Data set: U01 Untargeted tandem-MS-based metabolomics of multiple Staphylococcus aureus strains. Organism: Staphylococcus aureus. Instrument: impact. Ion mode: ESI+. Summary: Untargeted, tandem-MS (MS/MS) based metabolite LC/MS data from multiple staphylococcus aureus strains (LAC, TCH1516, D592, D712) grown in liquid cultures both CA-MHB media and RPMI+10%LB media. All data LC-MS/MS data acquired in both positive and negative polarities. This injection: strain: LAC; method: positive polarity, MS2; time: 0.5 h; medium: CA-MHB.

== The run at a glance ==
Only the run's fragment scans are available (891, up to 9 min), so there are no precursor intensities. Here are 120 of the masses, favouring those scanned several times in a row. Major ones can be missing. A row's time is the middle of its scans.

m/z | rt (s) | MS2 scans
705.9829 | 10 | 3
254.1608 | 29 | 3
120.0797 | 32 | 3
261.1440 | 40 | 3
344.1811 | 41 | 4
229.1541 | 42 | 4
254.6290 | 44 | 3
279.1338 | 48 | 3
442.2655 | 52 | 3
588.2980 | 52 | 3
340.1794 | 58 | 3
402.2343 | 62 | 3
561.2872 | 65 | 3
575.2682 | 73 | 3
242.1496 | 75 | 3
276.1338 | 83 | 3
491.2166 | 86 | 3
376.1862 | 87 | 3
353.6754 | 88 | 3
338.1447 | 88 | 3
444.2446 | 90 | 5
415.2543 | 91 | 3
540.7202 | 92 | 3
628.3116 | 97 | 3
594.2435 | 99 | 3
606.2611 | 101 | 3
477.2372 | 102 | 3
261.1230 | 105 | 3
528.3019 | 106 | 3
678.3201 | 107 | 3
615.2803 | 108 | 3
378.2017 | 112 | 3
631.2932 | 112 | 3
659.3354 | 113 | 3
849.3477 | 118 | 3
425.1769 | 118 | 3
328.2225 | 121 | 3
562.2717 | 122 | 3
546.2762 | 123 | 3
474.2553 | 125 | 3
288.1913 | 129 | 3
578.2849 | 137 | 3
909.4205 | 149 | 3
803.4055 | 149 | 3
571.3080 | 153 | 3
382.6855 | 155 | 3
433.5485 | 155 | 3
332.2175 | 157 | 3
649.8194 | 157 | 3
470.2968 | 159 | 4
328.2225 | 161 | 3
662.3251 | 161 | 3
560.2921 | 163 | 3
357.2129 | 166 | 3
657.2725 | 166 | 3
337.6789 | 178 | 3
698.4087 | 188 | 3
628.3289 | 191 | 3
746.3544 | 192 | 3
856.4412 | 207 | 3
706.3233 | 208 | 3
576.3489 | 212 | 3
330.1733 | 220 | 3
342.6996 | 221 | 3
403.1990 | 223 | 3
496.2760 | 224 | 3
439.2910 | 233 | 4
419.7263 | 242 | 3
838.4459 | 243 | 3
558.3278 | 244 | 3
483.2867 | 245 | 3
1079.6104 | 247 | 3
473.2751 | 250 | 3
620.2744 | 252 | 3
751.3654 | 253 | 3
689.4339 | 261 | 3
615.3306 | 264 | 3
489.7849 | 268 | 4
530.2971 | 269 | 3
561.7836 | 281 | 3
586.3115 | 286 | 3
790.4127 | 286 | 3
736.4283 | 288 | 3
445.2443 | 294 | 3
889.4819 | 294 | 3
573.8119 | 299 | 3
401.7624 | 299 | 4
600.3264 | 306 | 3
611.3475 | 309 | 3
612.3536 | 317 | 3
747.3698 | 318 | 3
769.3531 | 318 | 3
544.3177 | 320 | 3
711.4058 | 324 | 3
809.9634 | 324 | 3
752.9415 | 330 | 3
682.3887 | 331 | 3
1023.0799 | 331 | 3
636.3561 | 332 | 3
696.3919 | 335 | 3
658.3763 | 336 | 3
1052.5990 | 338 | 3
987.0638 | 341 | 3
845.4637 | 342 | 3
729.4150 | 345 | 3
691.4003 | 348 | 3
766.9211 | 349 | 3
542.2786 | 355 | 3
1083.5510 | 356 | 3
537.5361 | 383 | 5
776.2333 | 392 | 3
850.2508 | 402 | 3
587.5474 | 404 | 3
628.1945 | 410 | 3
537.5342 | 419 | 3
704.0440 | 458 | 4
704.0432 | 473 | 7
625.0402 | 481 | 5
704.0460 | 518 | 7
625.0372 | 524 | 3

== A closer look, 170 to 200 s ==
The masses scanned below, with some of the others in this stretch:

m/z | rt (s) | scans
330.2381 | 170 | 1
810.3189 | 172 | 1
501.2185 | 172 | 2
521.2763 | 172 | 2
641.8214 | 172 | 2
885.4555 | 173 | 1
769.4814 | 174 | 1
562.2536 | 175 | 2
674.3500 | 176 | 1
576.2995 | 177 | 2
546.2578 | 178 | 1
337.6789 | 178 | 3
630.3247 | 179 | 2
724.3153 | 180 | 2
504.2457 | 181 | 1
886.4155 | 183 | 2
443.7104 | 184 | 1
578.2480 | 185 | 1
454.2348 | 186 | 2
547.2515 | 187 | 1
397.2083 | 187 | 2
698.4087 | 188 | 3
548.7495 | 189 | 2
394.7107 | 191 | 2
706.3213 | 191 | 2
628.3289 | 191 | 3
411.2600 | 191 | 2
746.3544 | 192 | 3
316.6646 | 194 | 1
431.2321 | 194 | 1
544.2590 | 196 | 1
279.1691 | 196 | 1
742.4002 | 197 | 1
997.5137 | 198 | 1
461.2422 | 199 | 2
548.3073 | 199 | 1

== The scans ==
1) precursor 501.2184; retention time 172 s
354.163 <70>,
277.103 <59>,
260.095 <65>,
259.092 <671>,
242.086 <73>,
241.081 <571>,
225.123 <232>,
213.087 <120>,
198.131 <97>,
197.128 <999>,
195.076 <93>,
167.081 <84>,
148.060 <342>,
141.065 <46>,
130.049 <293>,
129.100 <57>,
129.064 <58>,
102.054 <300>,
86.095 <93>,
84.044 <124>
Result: Ion C21H33N4O10+, likely [M+H]+ of C21H32N4O10; structure open. (p = 0.89). Likely class: Polypeptides.
Candidates for C21H32N4O10 [M+H]+, with the chance of each:
CC(C)CC(NC(=O)C1CCC(=O)N1)C(=O)NC(CCC(=O)O)C(=O)NC(CCC(=O)O)C(=O)O (in silico), p=0.08
CCC(C)C(NC(=O)C1CCC(=O)N1)C(=O)NC(CCC(=O)O)C(=O)NC(CCC(=O)O)C(=O)O (in silico), p=0.07
none of these, p=0.85
Peak assignments:
354.163 C16H24N3O6+
277.103 C10H17N2O7+
259.092 C10H15N2O6+
241.081 C10H13N2O5+
225.123 C11H17N2O3+
213.087 C9H13N2O4+
197.128 C10H17N2O2+
195.076 C9H11N2O3+
167.081 C8H11N2O2+
148.060 C5H10NO4+
141.065 C6H9N2O2+
130.049 C5H8NO3+
129.100 C6H13N2O+
129.064 C5H9N2O2+
102.054 C4H8NO2+
86.095 C5H12N+
84.044 C4H6NO+

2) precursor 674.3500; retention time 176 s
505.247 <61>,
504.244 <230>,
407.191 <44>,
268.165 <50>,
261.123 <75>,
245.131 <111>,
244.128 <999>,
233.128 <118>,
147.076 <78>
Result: Tentatively CC(N)C(=O)NC(C(=O)N1CCCC1C(=O)NC(Cc1ccc(O)cc1)C(=O)N1CCCC1C(=O)NC(CCC(N)=O)C(=O)O)C(C)C or a related isomer (C32H47N7O9, [M+H]+). (p = 0.51).
Peak assignments:
268.165 C13H22N3O3+
261.123 C14H17N2O3+
233.128 C13H17N2O2+
147.076 C5H11N2O3+

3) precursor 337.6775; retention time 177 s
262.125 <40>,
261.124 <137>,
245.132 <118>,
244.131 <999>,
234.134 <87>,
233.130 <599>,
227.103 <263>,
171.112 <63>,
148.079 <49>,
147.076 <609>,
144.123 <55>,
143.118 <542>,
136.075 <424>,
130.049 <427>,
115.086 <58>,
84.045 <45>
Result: Small ions: 130.049 C5H8NO3+, 115.086 C5H11N2O+.

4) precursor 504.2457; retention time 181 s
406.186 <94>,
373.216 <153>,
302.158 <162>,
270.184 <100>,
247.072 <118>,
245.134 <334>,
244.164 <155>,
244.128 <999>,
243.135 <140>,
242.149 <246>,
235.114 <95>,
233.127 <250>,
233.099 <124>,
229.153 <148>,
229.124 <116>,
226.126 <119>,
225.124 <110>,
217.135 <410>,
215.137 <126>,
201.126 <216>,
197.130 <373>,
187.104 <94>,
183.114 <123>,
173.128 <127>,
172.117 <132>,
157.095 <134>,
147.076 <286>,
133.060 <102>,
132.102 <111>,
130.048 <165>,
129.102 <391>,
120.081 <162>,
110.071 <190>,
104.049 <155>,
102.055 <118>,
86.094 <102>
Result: Tentative composition C24H34N5O7+. The call may need more than this one scan. (p = 0.65).
Candidates for C24H33N5O7 [M+H]+, with the chance of each:
NC(=O)CCC(NC(=O)C1CCCN1C(=O)C(Cc1ccc(O)cc1)NC(=O)C1CCCN1)C(=O)O (in silico), p=0.10
none of these, p=0.90
Peak assignments:
270.184 C18H24NO+
244.164 C11H22N3O3+
244.128 C10H18N3O4+
242.149 C11H20N3O3+
233.127 C13H17N2O2+
229.153 C11H21N2O3+
226.126 C8H20NO6+
225.124 C11H17N2O3+
215.137 C10H19N2O3+
201.126 C14H17O+
197.130 C15H17+
173.128 C8H17N2O2+
172.117 C6H14N5O+
147.076 C5H11N2O3+
133.060 C4H9N2O3+
132.102 C6H14NO2+
130.048 C5H8NO3+
129.102 C6H13N2O+
120.081 C8H10N+
110.071 C5H8N3+
104.049 C7H6N+
102.055 C4H8NO2+

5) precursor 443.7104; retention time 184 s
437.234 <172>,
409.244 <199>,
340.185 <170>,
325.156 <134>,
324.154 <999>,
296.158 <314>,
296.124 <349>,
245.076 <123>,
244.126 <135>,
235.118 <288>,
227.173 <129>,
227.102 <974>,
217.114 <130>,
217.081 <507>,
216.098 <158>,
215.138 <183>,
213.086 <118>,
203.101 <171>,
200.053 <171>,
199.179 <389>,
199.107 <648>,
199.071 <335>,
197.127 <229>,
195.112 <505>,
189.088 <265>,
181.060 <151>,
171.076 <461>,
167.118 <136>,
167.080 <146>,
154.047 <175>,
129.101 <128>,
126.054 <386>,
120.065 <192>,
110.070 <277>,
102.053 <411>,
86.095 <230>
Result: Small ions: 120.065 C4H10NO3+, 102.053 C4H8NO2+, 86.095 C5H12N+. Often a marker: 86.095 (leucine or isoleucine immonium); isomers are possible.

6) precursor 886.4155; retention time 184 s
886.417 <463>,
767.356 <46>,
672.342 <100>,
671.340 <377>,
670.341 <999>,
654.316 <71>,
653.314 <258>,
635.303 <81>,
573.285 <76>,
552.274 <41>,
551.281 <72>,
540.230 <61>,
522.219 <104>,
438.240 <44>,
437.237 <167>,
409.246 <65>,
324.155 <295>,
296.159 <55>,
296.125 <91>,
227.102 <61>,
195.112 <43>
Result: Ion C37H60N9O16+, likely [M+H]+ of C37H59N9O16; structure open. (p = 0.80).
Peak assignments:
886.417 C37H60N9O16+ precursor
767.356 C33H51N8O13+
195.112 C10H15N2O2+

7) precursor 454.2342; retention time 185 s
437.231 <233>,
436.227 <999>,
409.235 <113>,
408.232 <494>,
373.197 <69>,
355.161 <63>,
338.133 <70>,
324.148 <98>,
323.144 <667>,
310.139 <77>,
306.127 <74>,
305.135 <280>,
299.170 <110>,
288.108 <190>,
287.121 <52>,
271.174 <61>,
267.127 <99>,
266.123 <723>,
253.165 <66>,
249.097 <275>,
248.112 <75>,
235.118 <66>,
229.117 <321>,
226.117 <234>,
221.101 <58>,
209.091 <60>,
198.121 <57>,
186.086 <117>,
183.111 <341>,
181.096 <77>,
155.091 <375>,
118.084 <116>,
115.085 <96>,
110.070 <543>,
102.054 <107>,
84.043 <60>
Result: Small ions: 118.084 C5H12NO2+, 115.085 C5H11N2O+, 102.054 C4H8NO2+.

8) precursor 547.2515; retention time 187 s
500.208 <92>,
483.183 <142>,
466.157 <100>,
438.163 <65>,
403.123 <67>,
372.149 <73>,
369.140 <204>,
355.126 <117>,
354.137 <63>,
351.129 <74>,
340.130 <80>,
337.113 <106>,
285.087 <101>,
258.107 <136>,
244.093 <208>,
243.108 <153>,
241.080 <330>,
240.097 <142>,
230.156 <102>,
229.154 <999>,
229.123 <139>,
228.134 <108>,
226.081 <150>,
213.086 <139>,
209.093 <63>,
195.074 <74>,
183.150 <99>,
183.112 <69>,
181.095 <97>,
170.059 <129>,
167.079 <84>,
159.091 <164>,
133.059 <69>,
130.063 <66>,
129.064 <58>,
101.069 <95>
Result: Ion C25H35N6O8+, likely [M+H]+ of C25H34N6O8; structure open. A better scan would help confirm this. (p = 0.92).
Candidates for C25H34N6O8 [M+H]+, with the chance of each:
CC(C)C(NC(=O)C(CCC(N)=O)NC(=O)C(CC(=O)O)NC(=O)C(N)Cc1c[nH]c2ccccc12)C(=O)O (in silico), p=0.19
none of these, p=0.81
Peak assignments:
500.208 C24H30N5O7+ (loss of CH5NO)
483.183 C24H27N4O7+
403.123 C18H19N4O7+
372.149 C14H22N5O7+
354.137 C14H20N5O6+
351.129 C15H19N4O6+
337.113 C14H17N4O6+
258.107 C10H16N3O5+
240.097 C10H14N3O4+
229.154 C11H21N2O3+
228.134 C10H18N3O3+
226.081 C9H12N3O4+
183.112 C9H15N2O2+
170.059 C11H8NO+
159.091 C10H11N2+
130.063 C9H8N+
129.064 C5H9N2O2+

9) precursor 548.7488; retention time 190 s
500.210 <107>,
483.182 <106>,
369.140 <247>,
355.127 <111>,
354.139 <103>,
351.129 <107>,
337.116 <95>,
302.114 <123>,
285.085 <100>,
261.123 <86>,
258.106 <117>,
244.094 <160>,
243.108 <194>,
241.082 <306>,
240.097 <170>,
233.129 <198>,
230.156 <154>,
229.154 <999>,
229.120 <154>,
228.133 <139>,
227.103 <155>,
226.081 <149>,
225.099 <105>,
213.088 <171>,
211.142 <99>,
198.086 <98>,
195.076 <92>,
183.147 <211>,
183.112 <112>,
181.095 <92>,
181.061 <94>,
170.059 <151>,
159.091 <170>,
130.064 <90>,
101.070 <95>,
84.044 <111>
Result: Small ions: 101.070 C4H9N2O+, 84.044 C4H6NO+.

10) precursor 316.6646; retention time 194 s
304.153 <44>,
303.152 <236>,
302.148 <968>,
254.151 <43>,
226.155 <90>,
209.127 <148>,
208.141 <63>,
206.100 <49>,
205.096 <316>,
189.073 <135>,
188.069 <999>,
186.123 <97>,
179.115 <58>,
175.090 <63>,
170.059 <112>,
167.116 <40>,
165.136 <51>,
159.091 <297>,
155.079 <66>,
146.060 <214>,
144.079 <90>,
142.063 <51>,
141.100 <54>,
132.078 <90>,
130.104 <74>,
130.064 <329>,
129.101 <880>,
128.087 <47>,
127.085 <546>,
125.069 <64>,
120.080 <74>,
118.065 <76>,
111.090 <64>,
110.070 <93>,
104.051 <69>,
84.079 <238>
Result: Small ions: 84.079 C5H10N+. Often a marker: 84.079 (lysine or pipecolate immonium); isomers are possible.

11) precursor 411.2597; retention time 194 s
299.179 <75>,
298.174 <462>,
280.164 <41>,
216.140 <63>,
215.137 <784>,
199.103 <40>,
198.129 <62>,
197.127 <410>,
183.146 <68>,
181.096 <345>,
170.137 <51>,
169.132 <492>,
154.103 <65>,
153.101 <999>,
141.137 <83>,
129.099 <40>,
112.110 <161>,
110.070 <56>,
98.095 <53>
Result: Ion C20H35N4O5+, likely [M+H]+ of C20H34N4O5; structure open. (p = 0.86).
Peak assignments:
298.174 C14H24N3O4+
280.164 C14H22N3O3+
215.137 C10H19N2O3+
199.103 C4H15N4O5+
197.127 C10H17N2O2+
181.096 C9H13N2O2+
169.132 C9H17N2O+
153.101 C8H13N2O+
141.137 C8H17N2+
112.110 C7H14N+
110.070 C5H8N3+
98.095 C6H12N+

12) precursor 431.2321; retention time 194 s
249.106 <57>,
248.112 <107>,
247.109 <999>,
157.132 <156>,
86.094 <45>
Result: Tentatively CCC(C)C(NC(=O)C(C)N)C(=O)N1CCCC1C(=O)NC(CCSC)C(=O)O or a related isomer (C19H34N4O5S, [M+H]+). (p = 0.51). Likely class: Polypeptides.
Candidates for C19H34N4O5S [M+H]+, with the chance of each:
CCC(C)C(NC(=O)C(C)N)C(=O)N1CCCC1C(=O)NC(CCSC)C(=O)O, p=0.35
CSCCC(NC(=O)C1CCCN1C(=O)C(CC(C)C)NC(=O)C(C)N)C(=O)O, p=0.18
none of these, p=0.47
Peak assignments:
247.109 C10H19N2O3S+
157.132 C8H17N2O+

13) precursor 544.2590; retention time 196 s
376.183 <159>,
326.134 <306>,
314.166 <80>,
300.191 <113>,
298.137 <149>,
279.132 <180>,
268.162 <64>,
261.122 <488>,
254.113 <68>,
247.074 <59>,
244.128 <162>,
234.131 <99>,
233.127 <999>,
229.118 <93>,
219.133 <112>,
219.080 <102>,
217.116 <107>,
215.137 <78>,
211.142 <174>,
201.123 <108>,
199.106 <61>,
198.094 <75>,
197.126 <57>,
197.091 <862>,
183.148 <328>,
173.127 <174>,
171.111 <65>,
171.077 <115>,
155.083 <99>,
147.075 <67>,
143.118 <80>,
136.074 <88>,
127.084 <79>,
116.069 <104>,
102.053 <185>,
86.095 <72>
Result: Small ions: 147.075 C5H11N2O3+, 143.118 C7H15N2O+, 116.069 C5H10NO2+, 102.053 C4H8NO2+, 86.095 C5H12N+.

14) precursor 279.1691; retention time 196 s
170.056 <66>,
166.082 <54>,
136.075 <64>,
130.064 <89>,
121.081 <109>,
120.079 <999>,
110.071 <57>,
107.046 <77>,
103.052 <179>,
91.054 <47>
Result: Tentatively 2-[[(2S)-2-amino-3-phenylpropanoyl]amino]hexanoic acid, CCCCC(NC(=O)C(N)Cc1ccccc1)C(=O)O or a related isomer (C15H22N2O3, [M+H]+). (p = 0.52). Likely class: Carboxylic acids and derivatives.
Peak assignments:
136.075 C8H10NO+
130.064 C9H8N+
120.079 C8H10N+
103.052 C8H7+
91.054 C7H7+

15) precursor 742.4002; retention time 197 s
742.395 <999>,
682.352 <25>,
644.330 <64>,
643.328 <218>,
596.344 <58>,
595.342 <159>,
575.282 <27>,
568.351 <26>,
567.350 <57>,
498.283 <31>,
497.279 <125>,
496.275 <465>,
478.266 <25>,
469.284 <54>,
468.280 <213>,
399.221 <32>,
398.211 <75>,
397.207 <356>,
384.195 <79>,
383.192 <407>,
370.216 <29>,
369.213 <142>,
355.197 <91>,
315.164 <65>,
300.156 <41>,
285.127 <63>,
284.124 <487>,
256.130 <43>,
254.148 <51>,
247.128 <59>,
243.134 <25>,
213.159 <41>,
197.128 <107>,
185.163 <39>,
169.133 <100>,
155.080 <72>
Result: Tentatively CCC(C)C(NC(=O)C(CCC(=O)O)NC(=O)CNC(=O)C1CCCN1C(=O)C(N)C(C)C)C(=O)NC(C(=O)NC(CCC(=O)O)C(=O)O)C(C)C or a related isomer (C33H55N7O12, [M+H]+). (p = 0.62).
Peak assignments:
742.395 C33H56N7O12+ precursor
643.328 C28H47N6O11+ (loss of C5H9NO)
254.148 C12H20N3O3+
213.159 C11H21N2O2+
197.128 C10H17N2O2+
185.163 C10H21N2O+
169.133 C9H17N2O+
155.080 C7H11N2O2+

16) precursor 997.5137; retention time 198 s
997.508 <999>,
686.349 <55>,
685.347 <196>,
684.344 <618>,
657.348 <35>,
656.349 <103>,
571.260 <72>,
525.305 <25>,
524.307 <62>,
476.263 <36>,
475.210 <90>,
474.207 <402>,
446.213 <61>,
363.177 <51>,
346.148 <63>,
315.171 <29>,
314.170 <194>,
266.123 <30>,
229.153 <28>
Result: Ion C46H69N12O13+, likely [M+H]+ of C46H68N12O13; structure open. (p = 0.73).
Candidates for C46H68N12O13 [M+H]+, with the chance of each:
CC(C)CC(NC(=O)C1CCCN1C(=O)C(CCC(N)=O)NC(=O)C(Cc1cnc[nH]1)NC(=O)C1CCCN1C(=O)C1CCC(=O)N1)C(=O)N1CCCC1C(=O)N1CCCC1C(=O)NC(C(=O)O)C(C)O (in silico), p=0.08
CCC(C)C(NC(=O)C1CCCN1C(=O)C(CCC(N)=O)NC(=O)C(Cc1cnc[nH]1)NC(=O)C1CCCN1C(=O)C1CCC(=O)N1)C(=O)N1CCCC1C(=O)N1CCCC1C(=O)NC(C(=O)O)C(C)O (in silico), p=0.03
none of these, p=0.89
Peak assignments:
997.508 C46H69N12O13+ precursor
229.153 C11H21N2O3+

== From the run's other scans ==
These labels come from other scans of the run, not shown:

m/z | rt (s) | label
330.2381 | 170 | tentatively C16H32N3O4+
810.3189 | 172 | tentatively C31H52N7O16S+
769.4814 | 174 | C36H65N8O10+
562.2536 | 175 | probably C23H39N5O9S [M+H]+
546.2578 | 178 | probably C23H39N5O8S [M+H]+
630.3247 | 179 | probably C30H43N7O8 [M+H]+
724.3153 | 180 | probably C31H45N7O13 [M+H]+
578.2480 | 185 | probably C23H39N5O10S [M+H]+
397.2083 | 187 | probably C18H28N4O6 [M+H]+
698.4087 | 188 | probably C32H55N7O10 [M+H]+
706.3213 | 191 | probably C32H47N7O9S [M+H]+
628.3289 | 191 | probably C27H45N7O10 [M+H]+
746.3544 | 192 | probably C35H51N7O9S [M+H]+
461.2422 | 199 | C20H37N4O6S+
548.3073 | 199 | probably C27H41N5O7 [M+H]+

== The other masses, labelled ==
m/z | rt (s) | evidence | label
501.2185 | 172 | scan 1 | probably C21H32N4O10 [M+H]+
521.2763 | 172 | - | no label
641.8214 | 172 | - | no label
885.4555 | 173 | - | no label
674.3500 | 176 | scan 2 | tentatively CC(N)C(=O)NC(C(=O)N1CCCC1C(=O)NC(Cc1ccc(O)cc1)C(=O)N1CCCC1C(=O)NC(CCC(N)=O)C(=O)O)C(C)C or an isomer, C32H47N7O9 [M+H]+
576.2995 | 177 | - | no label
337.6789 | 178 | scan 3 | no label
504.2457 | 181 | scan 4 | tentatively C24H34N5O7+
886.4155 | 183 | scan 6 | probably C37H59N9O16 [M+H]+
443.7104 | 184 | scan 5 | no label
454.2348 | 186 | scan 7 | no label
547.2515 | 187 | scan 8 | probably C25H34N6O8 [M+H]+
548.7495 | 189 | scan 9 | no label
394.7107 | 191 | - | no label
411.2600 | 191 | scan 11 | probably C20H34N4O5 [M+H]+
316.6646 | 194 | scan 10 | no label
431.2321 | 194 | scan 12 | tentatively CCC(C)C(NC(=O)C(C)N)C(=O)N1CCCC1C(=O)NC(CCSC)C(=O)O or an isomer, C19H34N4O5S [M+H]+
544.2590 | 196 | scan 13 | no label
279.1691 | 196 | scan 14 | tentatively 2-[[(2S)-2-amino-3-phenylpropanoyl]amino]hexanoic acid or an isomer, C15H22N2O3 [M+H]+
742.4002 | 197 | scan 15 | tentatively CCC(C)C(NC(=O)C(CCC(=O)O)NC(=O)CNC(=O)C1CCCN1C(=O)C(N)C(C)C)C(=O)NC(C(=O)NC(CCC(=O)O)C(=O)O)C(C)C or an isomer, C33H55N7O12 [M+H]+
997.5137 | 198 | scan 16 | probably C46H68N12O13 [M+H]+